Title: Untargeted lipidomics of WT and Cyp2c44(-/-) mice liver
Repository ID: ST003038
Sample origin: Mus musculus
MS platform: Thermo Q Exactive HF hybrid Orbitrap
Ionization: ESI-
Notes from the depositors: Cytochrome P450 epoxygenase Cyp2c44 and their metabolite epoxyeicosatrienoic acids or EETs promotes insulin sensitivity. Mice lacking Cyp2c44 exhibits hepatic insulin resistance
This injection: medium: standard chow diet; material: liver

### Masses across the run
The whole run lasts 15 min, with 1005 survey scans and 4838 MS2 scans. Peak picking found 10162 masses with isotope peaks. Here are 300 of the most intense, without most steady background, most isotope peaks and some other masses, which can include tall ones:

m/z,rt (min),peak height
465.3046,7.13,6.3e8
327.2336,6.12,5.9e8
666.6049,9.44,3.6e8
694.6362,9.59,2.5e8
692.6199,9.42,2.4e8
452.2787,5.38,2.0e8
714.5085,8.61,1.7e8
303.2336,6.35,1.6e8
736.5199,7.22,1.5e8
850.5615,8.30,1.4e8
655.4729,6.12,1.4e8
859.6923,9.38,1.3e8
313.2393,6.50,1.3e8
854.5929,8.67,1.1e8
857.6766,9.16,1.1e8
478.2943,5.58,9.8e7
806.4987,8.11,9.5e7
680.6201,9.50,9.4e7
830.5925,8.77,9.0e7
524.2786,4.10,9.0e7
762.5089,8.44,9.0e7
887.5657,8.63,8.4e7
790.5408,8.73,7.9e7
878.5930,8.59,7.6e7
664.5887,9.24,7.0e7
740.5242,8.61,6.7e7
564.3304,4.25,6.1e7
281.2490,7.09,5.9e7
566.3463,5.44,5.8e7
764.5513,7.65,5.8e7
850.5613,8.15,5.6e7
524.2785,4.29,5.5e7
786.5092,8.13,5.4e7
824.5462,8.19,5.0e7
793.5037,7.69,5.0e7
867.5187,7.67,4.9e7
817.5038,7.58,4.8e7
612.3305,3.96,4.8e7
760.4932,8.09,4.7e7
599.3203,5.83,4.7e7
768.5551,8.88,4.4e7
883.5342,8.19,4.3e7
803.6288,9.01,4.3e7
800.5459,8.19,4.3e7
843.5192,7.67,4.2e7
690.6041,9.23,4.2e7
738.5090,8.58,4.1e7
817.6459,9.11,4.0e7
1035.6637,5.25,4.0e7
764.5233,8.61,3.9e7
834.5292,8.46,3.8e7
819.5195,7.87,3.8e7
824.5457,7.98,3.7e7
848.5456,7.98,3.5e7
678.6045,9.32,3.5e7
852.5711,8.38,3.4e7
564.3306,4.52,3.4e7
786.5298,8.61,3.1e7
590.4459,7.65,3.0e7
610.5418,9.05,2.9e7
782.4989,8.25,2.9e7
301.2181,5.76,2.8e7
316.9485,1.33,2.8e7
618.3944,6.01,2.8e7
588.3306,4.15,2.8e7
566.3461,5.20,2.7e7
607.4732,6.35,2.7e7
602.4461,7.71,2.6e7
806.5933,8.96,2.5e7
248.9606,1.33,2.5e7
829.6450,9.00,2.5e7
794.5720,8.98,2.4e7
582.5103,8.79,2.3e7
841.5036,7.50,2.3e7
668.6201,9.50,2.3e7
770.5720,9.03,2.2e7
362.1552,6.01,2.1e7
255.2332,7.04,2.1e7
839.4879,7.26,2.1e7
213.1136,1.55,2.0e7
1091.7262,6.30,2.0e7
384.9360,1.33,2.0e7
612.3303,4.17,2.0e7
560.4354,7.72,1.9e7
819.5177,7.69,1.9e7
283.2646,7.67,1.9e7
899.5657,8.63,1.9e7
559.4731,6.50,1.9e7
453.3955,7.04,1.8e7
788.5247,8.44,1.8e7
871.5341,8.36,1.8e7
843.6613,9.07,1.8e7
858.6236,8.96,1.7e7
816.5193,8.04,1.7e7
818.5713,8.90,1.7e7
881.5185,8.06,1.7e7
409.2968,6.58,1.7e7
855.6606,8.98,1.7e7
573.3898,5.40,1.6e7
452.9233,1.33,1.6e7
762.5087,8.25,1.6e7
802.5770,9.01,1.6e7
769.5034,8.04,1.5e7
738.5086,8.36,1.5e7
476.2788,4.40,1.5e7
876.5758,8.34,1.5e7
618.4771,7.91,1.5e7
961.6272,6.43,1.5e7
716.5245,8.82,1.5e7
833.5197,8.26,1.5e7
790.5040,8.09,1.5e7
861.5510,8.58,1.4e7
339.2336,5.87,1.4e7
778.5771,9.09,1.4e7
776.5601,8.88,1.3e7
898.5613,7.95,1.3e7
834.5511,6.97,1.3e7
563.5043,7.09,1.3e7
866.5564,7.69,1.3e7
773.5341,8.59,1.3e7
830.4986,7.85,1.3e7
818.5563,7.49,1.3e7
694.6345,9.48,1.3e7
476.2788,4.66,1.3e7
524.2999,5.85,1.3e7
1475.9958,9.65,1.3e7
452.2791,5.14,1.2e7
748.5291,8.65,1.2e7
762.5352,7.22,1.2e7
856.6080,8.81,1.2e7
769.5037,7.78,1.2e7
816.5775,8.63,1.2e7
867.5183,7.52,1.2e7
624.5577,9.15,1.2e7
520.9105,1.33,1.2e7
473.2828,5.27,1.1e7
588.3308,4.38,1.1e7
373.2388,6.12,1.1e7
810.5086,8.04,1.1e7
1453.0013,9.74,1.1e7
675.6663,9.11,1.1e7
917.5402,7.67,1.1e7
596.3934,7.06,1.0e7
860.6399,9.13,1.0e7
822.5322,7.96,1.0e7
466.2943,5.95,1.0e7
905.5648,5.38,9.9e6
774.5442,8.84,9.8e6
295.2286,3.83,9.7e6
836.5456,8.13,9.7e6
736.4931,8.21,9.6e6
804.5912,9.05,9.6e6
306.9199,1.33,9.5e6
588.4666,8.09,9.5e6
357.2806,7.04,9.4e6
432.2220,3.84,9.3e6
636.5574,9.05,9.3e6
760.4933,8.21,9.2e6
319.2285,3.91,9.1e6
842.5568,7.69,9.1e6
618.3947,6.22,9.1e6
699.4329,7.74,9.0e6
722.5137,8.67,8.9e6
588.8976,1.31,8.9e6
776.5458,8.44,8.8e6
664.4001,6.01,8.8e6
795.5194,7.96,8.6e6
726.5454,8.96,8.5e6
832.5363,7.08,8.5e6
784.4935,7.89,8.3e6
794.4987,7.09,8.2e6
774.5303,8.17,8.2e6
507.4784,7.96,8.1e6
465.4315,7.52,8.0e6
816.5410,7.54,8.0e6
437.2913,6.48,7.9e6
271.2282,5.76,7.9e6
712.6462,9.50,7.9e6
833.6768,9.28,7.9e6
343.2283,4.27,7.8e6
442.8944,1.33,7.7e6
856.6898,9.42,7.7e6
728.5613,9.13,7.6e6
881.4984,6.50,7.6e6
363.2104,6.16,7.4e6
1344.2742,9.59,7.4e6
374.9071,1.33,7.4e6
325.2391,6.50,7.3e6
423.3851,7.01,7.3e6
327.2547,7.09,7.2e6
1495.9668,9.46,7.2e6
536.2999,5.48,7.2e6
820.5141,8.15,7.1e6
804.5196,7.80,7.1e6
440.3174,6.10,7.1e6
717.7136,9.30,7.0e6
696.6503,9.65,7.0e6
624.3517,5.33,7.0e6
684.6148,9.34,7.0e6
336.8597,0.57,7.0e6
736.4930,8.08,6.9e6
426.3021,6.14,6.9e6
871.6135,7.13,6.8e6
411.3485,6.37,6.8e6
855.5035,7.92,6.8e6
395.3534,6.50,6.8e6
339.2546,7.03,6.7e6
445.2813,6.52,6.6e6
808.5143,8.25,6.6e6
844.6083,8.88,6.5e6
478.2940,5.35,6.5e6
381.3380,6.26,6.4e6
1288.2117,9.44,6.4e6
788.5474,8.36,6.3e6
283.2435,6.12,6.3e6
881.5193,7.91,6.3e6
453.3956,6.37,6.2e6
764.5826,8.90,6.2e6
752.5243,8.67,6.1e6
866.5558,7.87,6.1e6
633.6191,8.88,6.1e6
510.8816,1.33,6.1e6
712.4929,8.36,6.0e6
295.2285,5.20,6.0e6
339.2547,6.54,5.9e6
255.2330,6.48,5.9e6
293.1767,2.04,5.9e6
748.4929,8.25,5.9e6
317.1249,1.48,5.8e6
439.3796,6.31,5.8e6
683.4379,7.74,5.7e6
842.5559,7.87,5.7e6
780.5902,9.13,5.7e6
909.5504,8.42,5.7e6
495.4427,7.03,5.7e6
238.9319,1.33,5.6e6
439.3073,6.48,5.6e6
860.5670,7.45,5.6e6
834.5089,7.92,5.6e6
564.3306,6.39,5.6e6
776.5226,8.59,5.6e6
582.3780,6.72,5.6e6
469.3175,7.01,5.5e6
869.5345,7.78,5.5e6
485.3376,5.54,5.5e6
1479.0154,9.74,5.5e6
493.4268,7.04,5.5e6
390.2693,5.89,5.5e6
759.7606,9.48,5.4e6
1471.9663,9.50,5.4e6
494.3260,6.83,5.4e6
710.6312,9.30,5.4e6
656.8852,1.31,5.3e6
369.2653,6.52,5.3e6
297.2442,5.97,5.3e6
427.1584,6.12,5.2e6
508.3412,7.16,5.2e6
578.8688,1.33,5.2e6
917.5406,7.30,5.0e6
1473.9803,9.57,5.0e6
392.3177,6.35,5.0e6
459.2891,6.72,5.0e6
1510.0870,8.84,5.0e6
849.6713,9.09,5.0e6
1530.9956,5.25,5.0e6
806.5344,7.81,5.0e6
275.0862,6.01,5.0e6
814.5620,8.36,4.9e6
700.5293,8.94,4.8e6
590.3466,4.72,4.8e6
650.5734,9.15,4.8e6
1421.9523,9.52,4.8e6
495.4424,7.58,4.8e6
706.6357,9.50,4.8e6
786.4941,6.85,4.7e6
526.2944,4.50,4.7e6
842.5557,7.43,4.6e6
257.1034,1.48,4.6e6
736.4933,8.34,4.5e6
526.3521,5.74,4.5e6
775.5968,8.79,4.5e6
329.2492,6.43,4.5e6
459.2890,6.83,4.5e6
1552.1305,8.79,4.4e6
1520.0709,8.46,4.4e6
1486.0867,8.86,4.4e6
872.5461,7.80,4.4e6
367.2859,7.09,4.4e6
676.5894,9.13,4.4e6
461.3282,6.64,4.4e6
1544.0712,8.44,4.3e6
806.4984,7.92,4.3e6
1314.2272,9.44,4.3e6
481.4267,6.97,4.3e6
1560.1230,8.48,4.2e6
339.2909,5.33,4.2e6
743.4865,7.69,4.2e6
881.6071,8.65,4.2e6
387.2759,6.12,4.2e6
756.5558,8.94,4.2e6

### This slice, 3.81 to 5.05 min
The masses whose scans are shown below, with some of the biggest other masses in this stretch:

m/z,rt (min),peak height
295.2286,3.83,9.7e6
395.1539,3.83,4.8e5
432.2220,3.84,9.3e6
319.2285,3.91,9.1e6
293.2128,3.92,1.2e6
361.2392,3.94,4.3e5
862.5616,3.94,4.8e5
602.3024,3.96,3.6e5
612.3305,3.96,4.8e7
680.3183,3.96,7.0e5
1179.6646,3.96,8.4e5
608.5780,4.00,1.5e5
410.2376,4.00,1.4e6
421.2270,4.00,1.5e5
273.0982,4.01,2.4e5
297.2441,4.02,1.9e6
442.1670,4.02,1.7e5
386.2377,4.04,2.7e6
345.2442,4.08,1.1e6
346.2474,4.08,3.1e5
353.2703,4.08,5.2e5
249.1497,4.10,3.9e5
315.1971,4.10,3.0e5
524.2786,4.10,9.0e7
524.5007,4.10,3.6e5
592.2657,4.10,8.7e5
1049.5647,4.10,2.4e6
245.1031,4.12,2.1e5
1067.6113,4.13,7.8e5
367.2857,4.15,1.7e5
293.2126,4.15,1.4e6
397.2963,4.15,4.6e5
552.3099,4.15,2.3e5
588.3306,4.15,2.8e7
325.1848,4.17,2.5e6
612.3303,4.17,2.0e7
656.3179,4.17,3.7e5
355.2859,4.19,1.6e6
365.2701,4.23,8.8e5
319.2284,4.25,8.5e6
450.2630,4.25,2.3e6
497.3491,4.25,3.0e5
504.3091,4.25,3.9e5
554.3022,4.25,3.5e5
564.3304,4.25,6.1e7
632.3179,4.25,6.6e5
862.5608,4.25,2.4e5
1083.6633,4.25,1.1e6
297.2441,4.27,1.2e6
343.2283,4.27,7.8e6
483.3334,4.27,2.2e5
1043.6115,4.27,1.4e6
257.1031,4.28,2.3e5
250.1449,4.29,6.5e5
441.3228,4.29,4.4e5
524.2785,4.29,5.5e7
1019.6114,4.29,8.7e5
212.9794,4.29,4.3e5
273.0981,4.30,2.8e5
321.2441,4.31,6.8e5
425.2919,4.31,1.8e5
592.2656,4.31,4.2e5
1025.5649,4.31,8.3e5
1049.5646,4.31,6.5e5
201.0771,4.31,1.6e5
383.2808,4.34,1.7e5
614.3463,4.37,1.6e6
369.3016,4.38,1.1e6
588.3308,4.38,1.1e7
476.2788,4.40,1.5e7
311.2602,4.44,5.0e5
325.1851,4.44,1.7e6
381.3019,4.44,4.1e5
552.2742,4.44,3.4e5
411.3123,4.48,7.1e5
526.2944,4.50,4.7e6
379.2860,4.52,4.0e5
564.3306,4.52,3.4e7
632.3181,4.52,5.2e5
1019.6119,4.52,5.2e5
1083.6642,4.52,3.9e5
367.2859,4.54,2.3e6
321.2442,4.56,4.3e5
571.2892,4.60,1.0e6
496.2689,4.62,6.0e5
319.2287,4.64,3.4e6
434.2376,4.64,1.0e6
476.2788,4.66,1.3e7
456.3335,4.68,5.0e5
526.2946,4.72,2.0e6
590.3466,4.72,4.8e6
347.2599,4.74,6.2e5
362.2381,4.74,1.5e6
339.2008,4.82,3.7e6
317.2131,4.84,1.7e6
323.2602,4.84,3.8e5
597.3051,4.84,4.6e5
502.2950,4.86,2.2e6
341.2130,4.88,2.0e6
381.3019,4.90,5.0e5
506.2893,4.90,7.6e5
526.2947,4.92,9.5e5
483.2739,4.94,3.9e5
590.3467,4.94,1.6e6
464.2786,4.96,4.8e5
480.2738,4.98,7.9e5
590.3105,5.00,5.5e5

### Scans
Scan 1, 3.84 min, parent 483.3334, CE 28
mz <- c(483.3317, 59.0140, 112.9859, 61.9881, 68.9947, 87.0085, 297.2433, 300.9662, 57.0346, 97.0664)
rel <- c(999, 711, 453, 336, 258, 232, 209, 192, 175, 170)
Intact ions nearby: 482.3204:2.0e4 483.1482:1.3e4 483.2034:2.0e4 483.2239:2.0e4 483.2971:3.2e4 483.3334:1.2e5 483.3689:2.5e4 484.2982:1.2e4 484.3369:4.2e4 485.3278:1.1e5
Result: Ion formula probably C27H47O7-. This scan alone may not settle the call.

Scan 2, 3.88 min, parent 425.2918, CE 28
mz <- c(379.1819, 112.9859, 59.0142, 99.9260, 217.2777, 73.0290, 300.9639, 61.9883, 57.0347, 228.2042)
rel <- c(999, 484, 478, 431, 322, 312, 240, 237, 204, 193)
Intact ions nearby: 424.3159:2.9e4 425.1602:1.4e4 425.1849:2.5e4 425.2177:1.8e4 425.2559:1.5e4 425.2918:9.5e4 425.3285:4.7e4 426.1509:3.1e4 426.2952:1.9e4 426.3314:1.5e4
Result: Ion formula probably C24H41O6-. This ion alone may not settle the call. The spectrum may be mixed.

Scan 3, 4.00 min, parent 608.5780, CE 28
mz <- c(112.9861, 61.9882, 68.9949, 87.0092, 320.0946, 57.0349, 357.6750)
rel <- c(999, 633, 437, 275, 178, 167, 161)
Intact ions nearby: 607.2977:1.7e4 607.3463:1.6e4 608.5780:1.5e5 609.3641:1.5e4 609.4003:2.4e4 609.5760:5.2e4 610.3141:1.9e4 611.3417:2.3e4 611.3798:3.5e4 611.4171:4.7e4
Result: By mass alone: 87.0092 C3H3O3-, 57.0349 C3H5O-. No confident formula. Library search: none.

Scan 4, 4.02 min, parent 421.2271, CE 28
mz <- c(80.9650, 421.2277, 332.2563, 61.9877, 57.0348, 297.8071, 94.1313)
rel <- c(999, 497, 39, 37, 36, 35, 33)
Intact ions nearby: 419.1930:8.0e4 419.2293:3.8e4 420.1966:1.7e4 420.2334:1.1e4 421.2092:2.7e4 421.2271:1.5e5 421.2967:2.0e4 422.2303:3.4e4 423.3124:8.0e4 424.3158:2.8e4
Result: Tentatively Docusate, CCCCC(CC)COC(=O)CC(C(=O)OCC(CC)CCCC)S(=O)(=O)O (C20H38O7S, [M-H]-). (p = 0.61).
Peak formulas, by exact mass:
  421.2277: C20H37O7S- (precursor)
  80.9650: HO3S-
Structure candidates for C20H38O7S [M-H]-, most likely first:
  Docusate, CCCCC(CC)COC(=O)CC(C(=O)OCC(CC)CCCC)S(=O)(=O)O: 0.61
  1,4-dioctoxy-1,4-dioxobutane-2-sulfonic acid, CCCCCCCCOC(=O)CC(C(=O)OCCCCCCCC)S(=O)(=O)O: 0.08
  not listed: 0.31

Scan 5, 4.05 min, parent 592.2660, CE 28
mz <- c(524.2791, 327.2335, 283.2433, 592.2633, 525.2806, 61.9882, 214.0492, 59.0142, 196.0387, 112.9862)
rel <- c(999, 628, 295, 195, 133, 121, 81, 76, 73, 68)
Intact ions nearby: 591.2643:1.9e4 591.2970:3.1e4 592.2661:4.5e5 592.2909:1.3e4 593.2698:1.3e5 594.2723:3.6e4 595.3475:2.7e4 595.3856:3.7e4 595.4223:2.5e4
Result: Ion formula probably C28H44NNaO9P-. This ion alone may not settle the call. (p = 0.65).
Peak formulas, by exact mass:
  592.2633: C28H44NNaO9P- (precursor)
  524.2791: C27H43NO7P- loss of CHNaO2
  327.2335: C22H31O2-
  283.2433: C21H31-
  112.9862: C2H2NaO4-
  59.0142: C2H3O2-

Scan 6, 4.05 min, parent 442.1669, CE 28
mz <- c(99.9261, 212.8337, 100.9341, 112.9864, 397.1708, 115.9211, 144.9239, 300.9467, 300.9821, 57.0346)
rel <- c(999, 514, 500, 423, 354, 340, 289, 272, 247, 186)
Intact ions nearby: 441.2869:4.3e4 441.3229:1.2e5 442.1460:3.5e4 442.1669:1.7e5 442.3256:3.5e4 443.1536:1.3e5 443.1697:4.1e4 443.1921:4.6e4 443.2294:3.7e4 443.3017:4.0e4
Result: By mass alone: 57.0346 C3H5O-. No confident formula. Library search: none.

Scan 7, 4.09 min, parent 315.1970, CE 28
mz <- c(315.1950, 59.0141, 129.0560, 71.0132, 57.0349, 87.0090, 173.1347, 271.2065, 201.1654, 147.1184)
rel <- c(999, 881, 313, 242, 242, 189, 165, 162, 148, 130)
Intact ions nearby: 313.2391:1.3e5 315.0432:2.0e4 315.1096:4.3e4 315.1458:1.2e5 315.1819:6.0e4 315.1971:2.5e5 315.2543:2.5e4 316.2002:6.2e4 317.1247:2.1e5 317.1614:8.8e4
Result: Candidate ion formulas, none certain: C20H27O3- 0.79. If right, neutral C20H28O3, [M-H]-. Assuming C20H27O3-: assigned product ions: 271.2065 C19H27O-, 201.1654 C15H21-, 173.1347 C13H17-, 147.1184 C11H15-, 129.0560 C6H9O3-, 87.0090 C3H3O3-, 71.0132 C3H3O2-, 59.0141 C2H3O2-, 57.0349 C3H5O-. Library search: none. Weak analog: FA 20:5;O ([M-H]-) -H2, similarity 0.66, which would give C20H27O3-. The spectrum may be mixed.

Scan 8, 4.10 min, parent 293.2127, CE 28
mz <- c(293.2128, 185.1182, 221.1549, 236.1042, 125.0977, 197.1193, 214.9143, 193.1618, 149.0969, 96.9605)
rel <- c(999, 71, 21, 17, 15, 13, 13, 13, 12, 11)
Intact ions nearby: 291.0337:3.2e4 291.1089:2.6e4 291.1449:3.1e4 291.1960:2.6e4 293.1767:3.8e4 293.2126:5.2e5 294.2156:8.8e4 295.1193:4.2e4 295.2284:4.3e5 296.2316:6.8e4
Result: Tentatively the lipid FA 18:3;O (C18H30O3, [M-H]-). This scan alone may not settle the call. (p = 0.54).
Peak formulas, by exact mass:
  293.2128: C18H29O3- (precursor)
  221.1549: C14H21O2- loss of C4H8O
  197.1193: C11H17O3- loss of C7H12
  185.1182: C10H17O3-
  149.0969: C10H13O-
  125.0977: C8H13O-

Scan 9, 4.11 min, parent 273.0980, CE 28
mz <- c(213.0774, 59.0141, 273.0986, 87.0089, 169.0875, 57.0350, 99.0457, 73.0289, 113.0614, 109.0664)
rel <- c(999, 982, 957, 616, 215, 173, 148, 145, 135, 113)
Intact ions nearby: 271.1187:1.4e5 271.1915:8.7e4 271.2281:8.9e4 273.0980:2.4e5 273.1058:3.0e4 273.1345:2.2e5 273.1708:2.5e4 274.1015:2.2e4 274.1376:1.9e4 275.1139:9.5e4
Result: Composition C12H17O7-; not identified further. (p = 0.99).
Peak formulas, by exact mass:
  273.0986: C12H17O7- (precursor)
  213.0774: C10H13O5- loss of C2H4O2
  169.0875: C9H13O3-
  113.0614: C6H9O2-
  109.0664: C7H9O-
  99.0457: C5H7O2-
  87.0089: C3H3O3-
  73.0289: C3H5O2-
  59.0141: C2H3O2-
  57.0350: C3H5O-

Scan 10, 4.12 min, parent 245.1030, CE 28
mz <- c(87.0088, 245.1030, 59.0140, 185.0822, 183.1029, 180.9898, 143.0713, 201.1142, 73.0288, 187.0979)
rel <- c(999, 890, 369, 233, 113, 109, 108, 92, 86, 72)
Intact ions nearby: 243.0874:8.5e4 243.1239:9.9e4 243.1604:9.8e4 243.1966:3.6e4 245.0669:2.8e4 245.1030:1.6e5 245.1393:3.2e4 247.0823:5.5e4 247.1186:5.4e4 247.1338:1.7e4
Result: Composition C11H17O6-; not identified further. (p = 1.00).
Peak formulas, by exact mass:
  245.1030: C11H17O6- (precursor)
  201.1142: C10H17O4- loss of CO2
  187.0979: C9H15O4- loss of C2H2O2
  185.0822: C9H13O4- loss of C2H4O2
  183.1029: C10H15O3- loss of CH2O3
  143.0713: C7H11O3-
  87.0088: C3H3O3-
  73.0288: C3H5O2-
  59.0140: C2H3O2-

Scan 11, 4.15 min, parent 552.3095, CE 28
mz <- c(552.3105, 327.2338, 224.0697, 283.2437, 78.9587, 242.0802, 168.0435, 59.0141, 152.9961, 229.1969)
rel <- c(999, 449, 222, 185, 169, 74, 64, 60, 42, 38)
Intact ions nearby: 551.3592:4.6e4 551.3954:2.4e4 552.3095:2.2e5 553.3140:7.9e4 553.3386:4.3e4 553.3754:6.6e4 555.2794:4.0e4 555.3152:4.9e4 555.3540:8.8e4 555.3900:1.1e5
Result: Composition C29H47NO7P-; not identified further. (p = 0.97).
Peak formulas, by exact mass:
  552.3105: C29H47NO7P- (precursor)
  327.2338: C22H31O2-
  283.2437: C21H31-
  242.0802: C7H17NO6P-
  229.1969: C17H25-
  224.0697: C7H15NO5P-
  168.0435: C4H11NO4P-
  152.9961: C3H6O5P-
  78.9587: O3P-
  59.0141: C2H3O2-

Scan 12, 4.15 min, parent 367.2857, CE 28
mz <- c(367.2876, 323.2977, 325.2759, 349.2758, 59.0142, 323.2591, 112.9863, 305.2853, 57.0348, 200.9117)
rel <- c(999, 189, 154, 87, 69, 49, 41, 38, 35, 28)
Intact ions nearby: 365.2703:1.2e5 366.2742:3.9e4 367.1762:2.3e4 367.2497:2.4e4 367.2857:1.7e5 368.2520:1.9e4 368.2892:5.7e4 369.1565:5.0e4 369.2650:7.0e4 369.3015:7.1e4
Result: Composition C22H39O4-; not identified further. (p = 0.98).
Peak formulas, by exact mass:
  367.2876: C22H39O4- (precursor)
  349.2758: C22H37O3- loss of H2O
  325.2759: C20H37O3- loss of C2H2O
  323.2591: C20H35O3- loss of C2H4O
  305.2853: C21H37O- loss of CH2O3
  59.0142: C2H3O2-
  57.0348: C3H5O-

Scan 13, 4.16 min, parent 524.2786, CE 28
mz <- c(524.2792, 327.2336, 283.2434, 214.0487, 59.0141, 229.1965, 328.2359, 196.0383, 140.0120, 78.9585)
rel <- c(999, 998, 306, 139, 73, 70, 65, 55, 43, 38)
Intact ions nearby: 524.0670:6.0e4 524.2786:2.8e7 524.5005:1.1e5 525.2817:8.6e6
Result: lysophosphatidylethanolamine; LPE 22:6; C27H44NO7P; [M-H]-.
Peak formulas, by exact mass:
  524.2792: C27H43NO7P- (precursor)
  327.2336: C22H31O2-
  283.2434: C21H31-
  229.1965: C17H25-
  214.0487: C5H13NO6P-
  196.0383: C5H11NO5P-
  140.0120: C2H7NO4P-
  59.0141: C2H3O2-

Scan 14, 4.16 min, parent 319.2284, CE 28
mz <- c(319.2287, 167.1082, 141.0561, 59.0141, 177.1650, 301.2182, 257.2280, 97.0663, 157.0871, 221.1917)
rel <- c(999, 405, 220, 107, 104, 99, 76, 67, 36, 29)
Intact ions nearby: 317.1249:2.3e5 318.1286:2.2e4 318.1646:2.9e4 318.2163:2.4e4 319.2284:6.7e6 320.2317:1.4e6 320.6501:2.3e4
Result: Composition C20H31O3-; not identified further. (p = 1.00). Likely class: Fatty Acyls.
Peak formulas, by exact mass:
  319.2287: C20H31O3- (precursor)
  301.2182: C20H29O2- loss of H2O
  257.2280: C19H29- loss of CH2O3
  221.1917: C15H25O- loss of C5H6O2
  177.1650: C13H21-
  167.1082: C10H15O2-
  157.0871: C8H13O3-
  141.0561: C7H9O3-
  97.0663: C6H9O-
  59.0141: C2H3O2-

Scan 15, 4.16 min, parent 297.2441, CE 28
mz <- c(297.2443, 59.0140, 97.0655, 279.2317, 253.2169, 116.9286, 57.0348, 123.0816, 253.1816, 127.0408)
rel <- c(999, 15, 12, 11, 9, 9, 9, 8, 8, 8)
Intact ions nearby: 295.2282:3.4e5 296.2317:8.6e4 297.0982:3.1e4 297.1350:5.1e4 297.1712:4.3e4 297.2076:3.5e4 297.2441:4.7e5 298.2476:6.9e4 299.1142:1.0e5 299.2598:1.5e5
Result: Composition C18H33O3-; not identified further. (p = 0.97).
Peak formulas, by exact mass:
  297.2443: C18H33O3- (precursor)
  253.2169: C16H29O2- loss of C2H4O
  253.1816: C15H25O3- loss of C3H8
  127.0408: C6H7O3-
  123.0816: C8H11O-
  97.0655: C6H9O-
  59.0140: C2H3O2-
  57.0348: C3H5O-

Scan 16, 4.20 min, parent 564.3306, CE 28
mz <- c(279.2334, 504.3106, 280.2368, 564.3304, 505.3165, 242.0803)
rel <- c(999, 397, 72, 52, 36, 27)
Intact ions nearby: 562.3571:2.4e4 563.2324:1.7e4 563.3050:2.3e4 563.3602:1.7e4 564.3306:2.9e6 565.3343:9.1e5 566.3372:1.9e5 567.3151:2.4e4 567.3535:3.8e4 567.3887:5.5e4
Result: Lipid: LPC 18:2 (C26H50NO7P, [M+HCOO]-).
Peak formulas, by exact mass:
  564.3304: C27H51NO9P- (precursor)
  504.3106: C25H47NO7P- loss of C2H4O2
  279.2334: C18H31O2-

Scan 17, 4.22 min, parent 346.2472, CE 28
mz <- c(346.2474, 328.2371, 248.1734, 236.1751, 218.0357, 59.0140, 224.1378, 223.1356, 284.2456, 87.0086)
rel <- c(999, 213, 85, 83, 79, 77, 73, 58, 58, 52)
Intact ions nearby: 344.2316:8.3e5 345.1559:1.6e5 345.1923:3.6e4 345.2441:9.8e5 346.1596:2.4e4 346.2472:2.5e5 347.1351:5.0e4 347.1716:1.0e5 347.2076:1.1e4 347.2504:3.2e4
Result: Precursor loses H2O to 328.2371. By mass alone: 87.0086 C3H3O3-, 59.0140 C2H3O2-. No confident formula. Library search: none.

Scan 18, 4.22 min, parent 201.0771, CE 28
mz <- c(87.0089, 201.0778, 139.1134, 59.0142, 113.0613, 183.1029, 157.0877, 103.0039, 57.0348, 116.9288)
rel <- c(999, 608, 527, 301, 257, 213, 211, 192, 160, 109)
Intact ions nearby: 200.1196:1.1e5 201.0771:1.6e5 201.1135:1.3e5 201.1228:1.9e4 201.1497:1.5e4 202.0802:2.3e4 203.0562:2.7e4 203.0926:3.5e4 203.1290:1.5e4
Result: Ion formula probably C9H13O5-. This scan alone may not settle the call. (p = 0.83) The spectrum may be mixed.
Peak formulas, by exact mass:
  201.0778: C9H13O5- (precursor)
  157.0877: C8H13O3- loss of CO2
  113.0613: C6H9O2- loss of C3H4O3
  103.0039: C3H3O4- loss of C6H10O
  87.0089: C3H3O3-
  59.0142: C2H3O2-
  57.0348: C3H5O-

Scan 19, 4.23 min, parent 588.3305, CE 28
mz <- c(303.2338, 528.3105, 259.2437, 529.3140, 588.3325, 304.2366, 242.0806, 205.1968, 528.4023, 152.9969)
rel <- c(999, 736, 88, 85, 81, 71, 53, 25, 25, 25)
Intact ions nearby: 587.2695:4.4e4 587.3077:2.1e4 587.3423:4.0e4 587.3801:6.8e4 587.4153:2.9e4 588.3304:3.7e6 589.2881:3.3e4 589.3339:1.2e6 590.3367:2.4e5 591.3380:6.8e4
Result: Level 3: LPC 20:4 | C28H50NO7P | [M+HCOO]-.
Peak formulas, by exact mass:
  588.3325: C29H51NO9P- (precursor)
  528.3105: C27H47NO7P- loss of C2H4O2
  303.2338: C20H31O2-
  259.2437: C19H31-
  242.0806: C7H17NO6P-

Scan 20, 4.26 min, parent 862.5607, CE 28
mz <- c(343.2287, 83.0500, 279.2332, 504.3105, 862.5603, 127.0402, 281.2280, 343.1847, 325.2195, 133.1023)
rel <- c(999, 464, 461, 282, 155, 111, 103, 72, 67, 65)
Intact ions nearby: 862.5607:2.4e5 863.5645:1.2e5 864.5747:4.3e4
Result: Ion formula probably C48H81NO10P-. (p = 0.64).
Peak formulas, by exact mass:
  862.5603: C48H81NO10P- (precursor)
  504.3105: C25H47NO7P-
  343.2287: C22H31O3-
  281.2280: C21H29-
  279.2332: C18H31O2-
  133.1023: C10H13-
  127.0402: C6H7O3-
  83.0500: C5H7O-

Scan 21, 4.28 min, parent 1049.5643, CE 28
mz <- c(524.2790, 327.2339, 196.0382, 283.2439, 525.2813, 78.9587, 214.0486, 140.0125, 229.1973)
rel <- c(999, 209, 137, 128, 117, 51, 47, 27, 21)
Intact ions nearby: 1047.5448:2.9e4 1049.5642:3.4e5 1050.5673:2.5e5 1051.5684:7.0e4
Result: Ion formula probably C54H87N2O14P2-. Some main peaks are unassigned, so the spectrum may be mixed.

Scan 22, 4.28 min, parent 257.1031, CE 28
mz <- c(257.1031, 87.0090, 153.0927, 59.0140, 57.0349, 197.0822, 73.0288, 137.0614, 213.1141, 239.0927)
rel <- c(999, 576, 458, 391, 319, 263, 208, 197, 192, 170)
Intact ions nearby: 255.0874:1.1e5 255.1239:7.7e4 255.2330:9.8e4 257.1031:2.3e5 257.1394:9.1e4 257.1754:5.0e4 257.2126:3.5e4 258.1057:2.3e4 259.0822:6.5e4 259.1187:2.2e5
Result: Composition C12H17O6-; not identified further. (p = 0.99).
Peak formulas, by exact mass:
  257.1031: C12H17O6- (precursor)
  239.0927: C12H15O5- loss of H2O
  213.1141: C11H17O4- loss of CO2
  197.0822: C10H13O4- loss of C2H4O2
  153.0927: C9H13O2-
  137.0614: C8H9O2-
  87.0090: C3H3O3-
  73.0288: C3H5O2-
  59.0140: C2H3O2-
  57.0349: C3H5O-

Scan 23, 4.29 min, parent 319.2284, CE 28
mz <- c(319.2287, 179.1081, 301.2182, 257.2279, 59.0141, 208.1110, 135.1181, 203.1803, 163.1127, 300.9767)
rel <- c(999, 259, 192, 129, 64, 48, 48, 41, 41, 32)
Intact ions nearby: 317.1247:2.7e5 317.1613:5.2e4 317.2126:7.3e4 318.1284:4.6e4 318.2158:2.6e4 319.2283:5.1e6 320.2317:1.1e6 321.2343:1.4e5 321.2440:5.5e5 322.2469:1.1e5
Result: C20H32O3, seen as [M-H]-: FA 20:4;O.
Peak formulas, by exact mass:
  319.2287: C20H31O3- (precursor)
  301.2182: C20H29O2- loss of H2O
  257.2279: C19H29- loss of CH2O3
  208.1110: C12H16O3-•
  203.1803: C15H23-
  179.1081: C11H15O2-
  163.1127: C11H15O-
  135.1181: C10H15-
  59.0141: C2H3O2-

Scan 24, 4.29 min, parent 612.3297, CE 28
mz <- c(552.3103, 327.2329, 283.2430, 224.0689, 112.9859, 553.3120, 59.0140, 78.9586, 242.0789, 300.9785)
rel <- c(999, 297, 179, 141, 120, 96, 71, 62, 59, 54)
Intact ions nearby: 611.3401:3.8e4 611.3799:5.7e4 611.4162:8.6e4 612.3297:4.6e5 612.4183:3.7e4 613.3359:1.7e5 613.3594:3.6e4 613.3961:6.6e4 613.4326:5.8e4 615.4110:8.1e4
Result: Lipid: LPC 22:6 (C30H50NO7P, [M+HCOO]-).
Peak formulas, by exact mass:
  552.3103: C29H47NO7P- loss of C2H4O2
  327.2329: C22H31O2-
  283.2430: C21H31-
  224.0689: C7H15NO5P-
  78.9586: O3P-
  59.0140: C2H3O2-

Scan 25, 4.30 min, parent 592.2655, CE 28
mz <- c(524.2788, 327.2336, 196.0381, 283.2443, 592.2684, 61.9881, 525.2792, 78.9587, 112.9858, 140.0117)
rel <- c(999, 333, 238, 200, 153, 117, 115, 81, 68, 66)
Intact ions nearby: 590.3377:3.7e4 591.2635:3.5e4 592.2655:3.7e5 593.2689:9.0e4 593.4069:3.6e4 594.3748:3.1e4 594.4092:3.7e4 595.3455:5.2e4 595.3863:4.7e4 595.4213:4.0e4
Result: Candidate ion formulas, none certain: C23H48NO12P2- 0.63. Assuming C23H48NO12P2-: fragment formulas: 327.2336 C22H31O2-, 283.2443 C21H31-, 196.0381 C5H11NO5P-, 140.0117 C2H7NO4P-, 78.9587 O3P-. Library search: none.

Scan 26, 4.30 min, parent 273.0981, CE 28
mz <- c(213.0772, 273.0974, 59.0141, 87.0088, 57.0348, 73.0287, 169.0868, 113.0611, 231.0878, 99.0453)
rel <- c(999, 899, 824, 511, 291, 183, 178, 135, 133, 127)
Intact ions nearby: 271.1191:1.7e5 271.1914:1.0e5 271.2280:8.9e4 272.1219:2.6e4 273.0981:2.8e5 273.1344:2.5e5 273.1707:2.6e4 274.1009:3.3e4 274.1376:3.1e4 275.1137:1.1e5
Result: Composition C12H17O7-; not identified further. (p = 0.99).
Peak formulas, by exact mass:
  273.0974: C12H17O7- (precursor)
  231.0878: C10H15O6- loss of C2H2O
  213.0772: C10H13O5- loss of C2H4O2
  169.0868: C9H13O3-
  113.0611: C6H9O2-
  99.0453: C5H7O2-
  87.0088: C3H3O3-
  73.0287: C3H5O2-
  59.0141: C2H3O2-
  57.0348: C3H5O-

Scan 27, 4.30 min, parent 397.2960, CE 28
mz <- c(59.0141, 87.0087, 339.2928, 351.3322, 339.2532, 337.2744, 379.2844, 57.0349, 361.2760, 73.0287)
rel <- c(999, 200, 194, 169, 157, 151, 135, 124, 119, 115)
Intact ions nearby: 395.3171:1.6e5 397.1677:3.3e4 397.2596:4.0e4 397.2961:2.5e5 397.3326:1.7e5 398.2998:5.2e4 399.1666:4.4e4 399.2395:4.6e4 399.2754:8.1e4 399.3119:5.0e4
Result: Composition C23H41O5-; not identified further. (p = 0.99).
Peak formulas, by exact mass:
  379.2844: C23H39O4- loss of H2O
  361.2760: C23H37O3- loss of 2 H2O
  337.2744: C21H37O3- loss of C2H4O2
  87.0087: C3H3O3-
  73.0287: C3H5O2-
  59.0141: C2H3O2-
  57.0349: C3H5O-

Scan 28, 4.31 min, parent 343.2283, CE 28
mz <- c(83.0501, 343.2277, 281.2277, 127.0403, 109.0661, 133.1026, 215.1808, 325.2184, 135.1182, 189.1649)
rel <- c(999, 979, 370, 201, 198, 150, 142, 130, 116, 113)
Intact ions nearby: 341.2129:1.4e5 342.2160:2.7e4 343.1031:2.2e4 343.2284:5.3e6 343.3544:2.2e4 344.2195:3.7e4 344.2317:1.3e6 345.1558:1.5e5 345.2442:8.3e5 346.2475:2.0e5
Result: Composition C22H31O3-; not identified further. (p = 1.00).
Peak formulas, by exact mass:
  343.2277: C22H31O3- (precursor)
  325.2184: C22H29O2- loss of H2O
  281.2277: C21H29- loss of CH2O3
  215.1808: C16H23-
  189.1649: C14H21-
  135.1182: C10H15-
  133.1026: C10H13-
  127.0403: C6H7O3-
  109.0661: C7H9O-
  83.0501: C5H7O-

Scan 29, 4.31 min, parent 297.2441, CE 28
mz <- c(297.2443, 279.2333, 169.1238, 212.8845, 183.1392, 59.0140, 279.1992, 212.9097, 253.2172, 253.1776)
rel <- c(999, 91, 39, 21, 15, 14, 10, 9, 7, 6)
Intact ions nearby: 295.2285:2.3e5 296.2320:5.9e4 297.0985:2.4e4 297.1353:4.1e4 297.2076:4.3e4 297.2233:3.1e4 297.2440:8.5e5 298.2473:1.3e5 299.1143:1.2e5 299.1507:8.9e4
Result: Composition C18H33O3-; not identified further. (p = 1.00).
Peak formulas, by exact mass:
  297.2443: C18H33O3- (precursor)
  279.2333: C18H31O2- loss of H2O
  253.2172: C16H29O2- loss of C2H4O
  183.1392: C11H19O2-
  169.1238: C10H17O2-
  59.0140: C2H3O2-

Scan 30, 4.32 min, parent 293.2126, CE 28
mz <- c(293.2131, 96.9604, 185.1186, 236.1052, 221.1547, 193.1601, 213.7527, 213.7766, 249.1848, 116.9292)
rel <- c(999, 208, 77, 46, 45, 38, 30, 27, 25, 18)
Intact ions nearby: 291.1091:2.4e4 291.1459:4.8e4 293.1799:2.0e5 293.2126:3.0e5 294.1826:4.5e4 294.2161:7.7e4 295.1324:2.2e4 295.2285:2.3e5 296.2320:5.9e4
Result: Composition C18H29O3-; not identified further. This scan alone may not settle the call.

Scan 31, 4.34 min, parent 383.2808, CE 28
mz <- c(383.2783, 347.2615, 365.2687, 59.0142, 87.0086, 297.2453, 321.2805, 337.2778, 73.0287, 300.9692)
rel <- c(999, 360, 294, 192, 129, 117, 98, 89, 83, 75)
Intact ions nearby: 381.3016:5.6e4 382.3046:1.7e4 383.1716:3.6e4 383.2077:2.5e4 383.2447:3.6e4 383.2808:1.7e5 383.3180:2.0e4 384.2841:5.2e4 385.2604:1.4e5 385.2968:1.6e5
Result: By mass alone: 87.0086 C3H3O3-, 59.0142 C2H3O2-. No confident formula. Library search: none.

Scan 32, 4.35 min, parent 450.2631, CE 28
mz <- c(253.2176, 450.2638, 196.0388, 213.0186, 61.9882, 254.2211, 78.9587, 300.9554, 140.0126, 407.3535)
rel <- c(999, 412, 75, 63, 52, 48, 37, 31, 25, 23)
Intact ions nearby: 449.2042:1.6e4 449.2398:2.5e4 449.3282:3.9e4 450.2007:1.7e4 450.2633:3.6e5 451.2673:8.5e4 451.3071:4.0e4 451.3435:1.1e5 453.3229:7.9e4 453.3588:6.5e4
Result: Fragments are those of a lysophosphatidylethanolamine. Mass fits LPE 16:1, C21H42NO7P, as [M-H]-.
Peak formulas, by exact mass:
  450.2638: C21H41NO7P- (precursor)
  253.2176: C16H29O2-
  196.0388: C5H11NO5P-

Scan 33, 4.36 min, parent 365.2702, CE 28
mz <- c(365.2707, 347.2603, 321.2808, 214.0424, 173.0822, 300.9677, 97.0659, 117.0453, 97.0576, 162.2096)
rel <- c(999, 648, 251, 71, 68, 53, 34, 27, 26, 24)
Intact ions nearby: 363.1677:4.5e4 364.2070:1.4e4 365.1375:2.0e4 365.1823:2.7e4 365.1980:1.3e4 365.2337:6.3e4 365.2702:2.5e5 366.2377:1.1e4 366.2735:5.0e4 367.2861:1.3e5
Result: Composition C22H37O4-; not identified further. (p = 1.00).
Peak formulas, by exact mass:
  365.2707: C22H37O4- (precursor)
  347.2603: C22H35O3- loss of H2O
  321.2808: C21H37O2- loss of CO2
  173.0822: C8H13O4-
  97.0659: C6H9O-

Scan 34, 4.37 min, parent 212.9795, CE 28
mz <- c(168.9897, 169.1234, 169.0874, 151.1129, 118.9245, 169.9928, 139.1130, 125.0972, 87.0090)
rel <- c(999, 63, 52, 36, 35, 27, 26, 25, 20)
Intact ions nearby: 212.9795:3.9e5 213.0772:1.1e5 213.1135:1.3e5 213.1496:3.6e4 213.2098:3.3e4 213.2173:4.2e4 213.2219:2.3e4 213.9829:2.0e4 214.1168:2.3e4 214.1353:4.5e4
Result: Likely PFBA, O=C(O)C(F)(F)C(F)(F)C(F)(F)F or a close isomer (C4HF7O2, [M-H]-). (p = 0.85) The spectrum may be mixed.
Peak formulas, by exact mass:
  168.9897: C3F7- loss of CO2
Structure candidates for C4HF7O2 [M-H]-, most likely first:
  PFBA, O=C(O)C(F)(F)C(F)(F)C(F)(F)F: 0.49
  not listed: 0.51

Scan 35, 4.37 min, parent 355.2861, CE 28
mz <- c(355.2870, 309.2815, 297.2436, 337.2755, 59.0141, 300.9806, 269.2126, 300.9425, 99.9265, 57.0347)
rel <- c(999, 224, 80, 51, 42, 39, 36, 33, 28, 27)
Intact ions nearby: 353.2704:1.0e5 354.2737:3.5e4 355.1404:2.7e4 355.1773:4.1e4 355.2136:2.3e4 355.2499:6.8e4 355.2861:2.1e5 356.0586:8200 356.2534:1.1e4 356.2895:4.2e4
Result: Composition C21H39O4-; not identified further. (p = 1.00).
Peak formulas, by exact mass:
  355.2870: C21H39O4- (precursor)
  337.2755: C21H37O3- loss of H2O
  309.2815: C20H37O2- loss of CH2O2
  297.2436: C18H33O3- loss of C3H6O
  269.2126: C16H29O3- loss of C5H10O
  59.0141: C2H3O2-
  57.0347: C3H5O-

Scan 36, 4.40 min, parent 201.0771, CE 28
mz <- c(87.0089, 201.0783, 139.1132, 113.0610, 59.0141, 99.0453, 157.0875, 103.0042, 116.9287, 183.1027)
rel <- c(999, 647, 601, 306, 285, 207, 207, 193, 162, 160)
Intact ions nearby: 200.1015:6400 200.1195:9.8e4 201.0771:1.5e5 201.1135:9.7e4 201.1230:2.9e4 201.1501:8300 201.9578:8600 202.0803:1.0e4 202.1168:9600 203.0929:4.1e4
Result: Ion formula probably C9H13O5-. This scan alone may not settle the call. (p = 0.83).
Peak formulas, by exact mass:
  201.0783: C9H13O5- (precursor)
  157.0875: C8H13O3- loss of CO2
  113.0610: C6H9O2- loss of C3H4O3
  103.0042: C3H3O4- loss of C6H10O
  99.0453: C5H7O2-
  87.0089: C3H3O3-
  59.0141: C2H3O2-

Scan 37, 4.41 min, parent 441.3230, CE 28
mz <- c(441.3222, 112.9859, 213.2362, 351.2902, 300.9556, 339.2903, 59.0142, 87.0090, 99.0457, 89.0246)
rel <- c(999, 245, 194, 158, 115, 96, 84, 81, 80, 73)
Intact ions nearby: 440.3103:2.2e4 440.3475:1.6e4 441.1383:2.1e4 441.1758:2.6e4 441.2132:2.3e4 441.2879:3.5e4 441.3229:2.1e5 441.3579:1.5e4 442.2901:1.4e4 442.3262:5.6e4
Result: Ion formula probably C25H45O6-. (p = 0.50).
Peak formulas, by exact mass:
  441.3222: C25H45O6- (precursor)
  351.2902: C22H39O3- loss of C3H6O3
  339.2903: C21H39O3-
  99.0457: C5H7O2-
  89.0246: C3H5O3-
  87.0090: C3H3O3-
  59.0142: C2H3O2-

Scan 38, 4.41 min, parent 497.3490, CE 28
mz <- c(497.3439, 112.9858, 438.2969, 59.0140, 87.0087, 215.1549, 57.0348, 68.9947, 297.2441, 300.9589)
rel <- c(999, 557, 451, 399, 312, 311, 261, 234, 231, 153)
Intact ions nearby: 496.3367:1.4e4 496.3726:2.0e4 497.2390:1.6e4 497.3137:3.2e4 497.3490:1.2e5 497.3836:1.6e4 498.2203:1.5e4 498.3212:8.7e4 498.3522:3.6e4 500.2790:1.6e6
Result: By mass alone: 87.0087 C3H3O3-, 59.0140 C2H3O2-, 57.0348 C3H5O-. No confident formula. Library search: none.

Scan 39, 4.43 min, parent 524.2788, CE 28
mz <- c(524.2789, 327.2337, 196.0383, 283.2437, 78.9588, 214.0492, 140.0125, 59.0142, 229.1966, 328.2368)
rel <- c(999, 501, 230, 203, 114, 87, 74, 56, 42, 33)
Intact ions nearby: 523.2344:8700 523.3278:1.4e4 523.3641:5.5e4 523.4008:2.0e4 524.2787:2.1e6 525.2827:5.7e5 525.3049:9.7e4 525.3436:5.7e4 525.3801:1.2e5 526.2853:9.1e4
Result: Level 3: LPE 22:6 | C27H44NO7P | [M-H]-.
Peak formulas, by exact mass:
  524.2789: C27H43NO7P- (precursor)
  327.2337: C22H31O2-
  283.2437: C21H31-
  229.1966: C17H25-
  214.0492: C5H13NO6P-
  196.0383: C5H11NO5P-
  140.0125: C2H7NO4P-
  78.9588: O3P-
  59.0142: C2H3O2-

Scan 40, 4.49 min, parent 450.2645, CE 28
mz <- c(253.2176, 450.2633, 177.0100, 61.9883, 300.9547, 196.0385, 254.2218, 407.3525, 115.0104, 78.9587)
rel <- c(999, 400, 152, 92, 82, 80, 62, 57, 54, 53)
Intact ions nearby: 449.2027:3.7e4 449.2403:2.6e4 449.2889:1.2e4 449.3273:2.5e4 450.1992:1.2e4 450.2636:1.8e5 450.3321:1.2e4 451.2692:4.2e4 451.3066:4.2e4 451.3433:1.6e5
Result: lysophosphatidylethanolamine; LPE 16:1; C21H42NO7P; [M-H]-.
Peak formulas, by exact mass:
  450.2633: C21H41NO7P- (precursor)
  253.2176: C16H29O2-
  196.0385: C5H11NO5P-
  78.9587: O3P-

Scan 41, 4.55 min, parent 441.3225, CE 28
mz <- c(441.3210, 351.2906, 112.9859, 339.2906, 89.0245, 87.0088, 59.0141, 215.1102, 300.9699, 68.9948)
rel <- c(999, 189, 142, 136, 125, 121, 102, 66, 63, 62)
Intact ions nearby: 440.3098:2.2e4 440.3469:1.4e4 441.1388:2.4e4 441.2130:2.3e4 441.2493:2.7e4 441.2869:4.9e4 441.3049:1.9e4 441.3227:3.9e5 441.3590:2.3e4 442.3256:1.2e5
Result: Ion formula probably C25H45O6-. (p = 0.50).
Peak formulas, by exact mass:
  441.3210: C25H45O6- (precursor)
  351.2906: C22H39O3- loss of C3H6O3
  339.2906: C21H39O3-
  89.0245: C3H5O3-
  87.0088: C3H3O3-
  59.0141: C2H3O2-

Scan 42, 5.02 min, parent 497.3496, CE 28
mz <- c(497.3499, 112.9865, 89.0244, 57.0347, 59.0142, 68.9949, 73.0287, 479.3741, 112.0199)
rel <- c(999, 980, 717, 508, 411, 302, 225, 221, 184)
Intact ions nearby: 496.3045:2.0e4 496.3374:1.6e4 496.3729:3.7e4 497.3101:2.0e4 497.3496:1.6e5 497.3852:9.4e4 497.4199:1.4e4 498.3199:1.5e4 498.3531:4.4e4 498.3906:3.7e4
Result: Composition C28H49O7-; not identified further. This ion alone may not settle the call. (p = 0.95).
Peak formulas, by exact mass:
  497.3499: C28H49O7- (precursor)
  89.0244: C3H5O3-
  73.0287: C3H5O2-
  59.0142: C2H3O2-
  57.0347: C3H5O-

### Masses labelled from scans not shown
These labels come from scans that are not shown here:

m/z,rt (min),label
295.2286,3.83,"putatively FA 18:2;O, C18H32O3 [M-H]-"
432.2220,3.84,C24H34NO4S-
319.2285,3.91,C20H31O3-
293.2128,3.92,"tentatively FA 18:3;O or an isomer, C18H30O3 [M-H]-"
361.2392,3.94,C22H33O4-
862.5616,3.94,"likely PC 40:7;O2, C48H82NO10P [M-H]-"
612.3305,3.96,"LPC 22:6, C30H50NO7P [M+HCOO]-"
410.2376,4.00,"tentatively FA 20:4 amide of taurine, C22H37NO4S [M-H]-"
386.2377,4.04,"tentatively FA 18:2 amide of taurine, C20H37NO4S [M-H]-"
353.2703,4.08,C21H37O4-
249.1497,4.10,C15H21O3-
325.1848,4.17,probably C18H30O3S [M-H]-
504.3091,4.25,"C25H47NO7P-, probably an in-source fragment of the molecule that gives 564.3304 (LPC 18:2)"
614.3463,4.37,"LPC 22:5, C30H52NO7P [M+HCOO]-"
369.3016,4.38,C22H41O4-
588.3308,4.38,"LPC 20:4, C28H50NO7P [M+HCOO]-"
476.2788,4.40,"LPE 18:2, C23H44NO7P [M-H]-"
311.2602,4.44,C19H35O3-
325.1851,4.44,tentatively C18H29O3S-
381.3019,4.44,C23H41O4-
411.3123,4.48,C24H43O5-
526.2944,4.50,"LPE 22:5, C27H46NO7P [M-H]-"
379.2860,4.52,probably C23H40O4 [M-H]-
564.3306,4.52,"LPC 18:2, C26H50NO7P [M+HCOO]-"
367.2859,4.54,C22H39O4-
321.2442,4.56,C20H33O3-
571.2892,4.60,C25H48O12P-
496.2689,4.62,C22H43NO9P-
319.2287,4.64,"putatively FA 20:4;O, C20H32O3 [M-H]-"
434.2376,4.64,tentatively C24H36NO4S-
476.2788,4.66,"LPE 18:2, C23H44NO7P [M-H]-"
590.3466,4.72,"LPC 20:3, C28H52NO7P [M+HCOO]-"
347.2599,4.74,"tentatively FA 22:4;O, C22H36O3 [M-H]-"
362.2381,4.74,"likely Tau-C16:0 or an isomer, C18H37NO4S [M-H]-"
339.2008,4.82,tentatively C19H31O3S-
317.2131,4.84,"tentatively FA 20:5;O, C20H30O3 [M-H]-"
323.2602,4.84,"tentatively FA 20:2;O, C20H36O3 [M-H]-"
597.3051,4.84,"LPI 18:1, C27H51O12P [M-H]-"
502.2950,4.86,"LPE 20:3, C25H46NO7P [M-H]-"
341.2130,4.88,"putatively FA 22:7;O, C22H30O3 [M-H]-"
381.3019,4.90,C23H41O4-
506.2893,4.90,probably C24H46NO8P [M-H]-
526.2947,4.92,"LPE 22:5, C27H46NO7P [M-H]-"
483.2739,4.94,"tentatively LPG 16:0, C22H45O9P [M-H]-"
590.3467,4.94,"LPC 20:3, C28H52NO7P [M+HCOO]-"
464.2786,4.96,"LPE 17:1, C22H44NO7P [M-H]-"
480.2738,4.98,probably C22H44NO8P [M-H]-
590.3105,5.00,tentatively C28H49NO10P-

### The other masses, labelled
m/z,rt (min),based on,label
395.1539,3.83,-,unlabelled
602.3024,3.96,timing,probably [M+Cl]- of the molecule that gives 612.3305 (LPC 22:6)
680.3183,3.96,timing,probably [M+HCOO+HCOONa]- of the molecule that gives 612.3305 (LPC 22:6)
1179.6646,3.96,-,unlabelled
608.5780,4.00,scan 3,unlabelled
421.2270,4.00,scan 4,"tentatively Docusate, C20H38O7S [M-H]-, usually a lab contaminant"
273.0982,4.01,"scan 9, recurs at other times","C12H17O7- (perhaps background, or a peak's tail)"
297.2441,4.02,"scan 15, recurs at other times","C18H33O3- (perhaps background, or a peak's tail)"
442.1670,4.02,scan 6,unlabelled
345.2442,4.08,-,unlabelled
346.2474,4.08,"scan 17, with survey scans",probably an isotope peak of 345.2442
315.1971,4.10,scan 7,unlabelled
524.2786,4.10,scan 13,"LPE 22:6, C27H44NO7P [M-H]-"
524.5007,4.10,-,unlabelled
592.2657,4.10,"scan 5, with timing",probably [M-H+HCOONa]- of the molecule that gives 524.2786 (LPE 22:6)
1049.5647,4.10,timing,probably [2M-H]- of the molecule that gives 524.2786 (LPE 22:6)
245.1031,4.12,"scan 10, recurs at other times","C11H17O6- (perhaps background, or a peak's tail)"
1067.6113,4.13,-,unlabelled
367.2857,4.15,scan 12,C22H39O4-
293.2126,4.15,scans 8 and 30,"tentatively FA 18:3;O, C18H30O3 [M-H]-"
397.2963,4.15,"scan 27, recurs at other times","C23H41O5- (perhaps background, or a peak's tail)"
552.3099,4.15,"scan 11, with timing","C29H47NO7P-, probably an in-source fragment of the molecule that gives 612.3303 (LPC 22:6)"
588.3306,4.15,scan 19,"LPC 20:4, C28H50NO7P [M+HCOO]-"
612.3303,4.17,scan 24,"LPC 22:6, C30H50NO7P [M+HCOO]-"
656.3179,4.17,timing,probably [M+HCOO+HCOONa]- of the molecule that gives 588.3306 (LPC 20:4)
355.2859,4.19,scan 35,C21H39O4-
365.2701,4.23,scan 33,C22H37O4-
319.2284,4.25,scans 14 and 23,"putatively FA 20:4;O, C20H32O3 [M-H]-"
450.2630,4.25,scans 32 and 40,"LPE 16:1, C21H42NO7P [M-H]-"
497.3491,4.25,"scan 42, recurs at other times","probably C28H49O7- (perhaps background, or a peak's tail)"
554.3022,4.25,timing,probably [M+Cl]- of the molecule that gives 564.3304 (LPC 18:2)
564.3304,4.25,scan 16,"LPC 18:2, C26H50NO7P [M+HCOO]-"
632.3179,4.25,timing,probably [M+HCOO+HCOONa]- of the molecule that gives 564.3304 (LPC 18:2)
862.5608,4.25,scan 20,tentatively C48H81NO10P-
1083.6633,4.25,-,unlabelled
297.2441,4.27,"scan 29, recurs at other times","C18H33O3- (perhaps background, or a peak's tail)"
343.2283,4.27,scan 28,C22H31O3-
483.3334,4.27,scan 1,tentatively C27H47O7-
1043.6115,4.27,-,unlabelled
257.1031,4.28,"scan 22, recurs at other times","C12H17O6- (perhaps background, or a peak's tail)"
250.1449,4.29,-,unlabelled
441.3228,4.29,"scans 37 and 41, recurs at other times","tentatively C25H45O6- (perhaps background, or a peak's tail)"
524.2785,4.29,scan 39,"LPE 22:6, C27H44NO7P [M-H]-"
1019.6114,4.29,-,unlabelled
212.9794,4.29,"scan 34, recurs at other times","likely PFBA or an isomer, C4HF7O2 [M-H]- (the spectrum may be mixed), usually a lab contaminant (perhaps background, or a peak's tail)"
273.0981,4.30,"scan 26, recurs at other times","C12H17O7- (perhaps background, or a peak's tail)"
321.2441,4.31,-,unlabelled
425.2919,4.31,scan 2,tentatively C24H41O6- (the spectrum may be mixed)
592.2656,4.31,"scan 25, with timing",probably [M-H+HCOONa]- of the molecule that gives 524.2785 (LPE 22:6)
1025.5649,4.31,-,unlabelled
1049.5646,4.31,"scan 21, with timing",probably [2M-H]- of the molecule that gives 524.2785 (LPE 22:6)
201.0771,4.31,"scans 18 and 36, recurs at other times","tentatively C9H13O5- (the spectrum may be mixed) (perhaps background, or a peak's tail)"
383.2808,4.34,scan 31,unlabelled
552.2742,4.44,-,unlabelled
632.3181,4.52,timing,probably [M+HCOO+HCOONa]- of the molecule that gives 564.3306 (LPC 18:2)
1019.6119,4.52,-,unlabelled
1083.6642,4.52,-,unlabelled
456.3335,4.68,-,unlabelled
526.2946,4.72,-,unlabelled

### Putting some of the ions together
- At 3.96 min, 3 masses probably come from one molecule, LPC 22:6 (C30H50NO7P): 612.3305 [M+HCOO]-, 602.3024 [M+Cl]- and 680.3183 [M+HCOO+HCOONa]-.
- At 4.10 min, 3 masses probably come from one molecule, LPE 22:6 (C27H44NO7P): 524.2786 [M-H]-, 592.2657 [M-H+HCOONa]- and 1049.5647 [2M-H]-.
- At 4.15 min, 2 masses probably come from one molecule, LPC 20:4 (C28H50NO7P): 588.3306 [M+HCOO]- and 656.3179 [M+HCOO+HCOONa]-.
- At 4.17 min, 2 masses probably come from one molecule, LPC 22:6 (C30H50NO7P): 612.3303 [M+HCOO]- and 552.3099 fragment.
- At 4.25 min, 4 masses probably come from one molecule, LPC 18:2 (C26H50NO7P): 564.3304 [M+HCOO]-, 554.3022 [M+Cl]-, 632.3179 [M+HCOO+HCOONa]- and 504.3091 fragment.
- At 4.29 min, 3 masses probably come from one molecule, LPE 22:6 (C27H44NO7P): 524.2785 [M-H]-, 592.2656 [M-H+HCOONa]- and 1049.5646 [2M-H]-.
- At 4.52 min, 2 masses probably come from one molecule, LPC 18:2 (C26H50NO7P): 564.3306 [M+HCOO]- and 632.3181 [M+HCOO+HCOONa]-.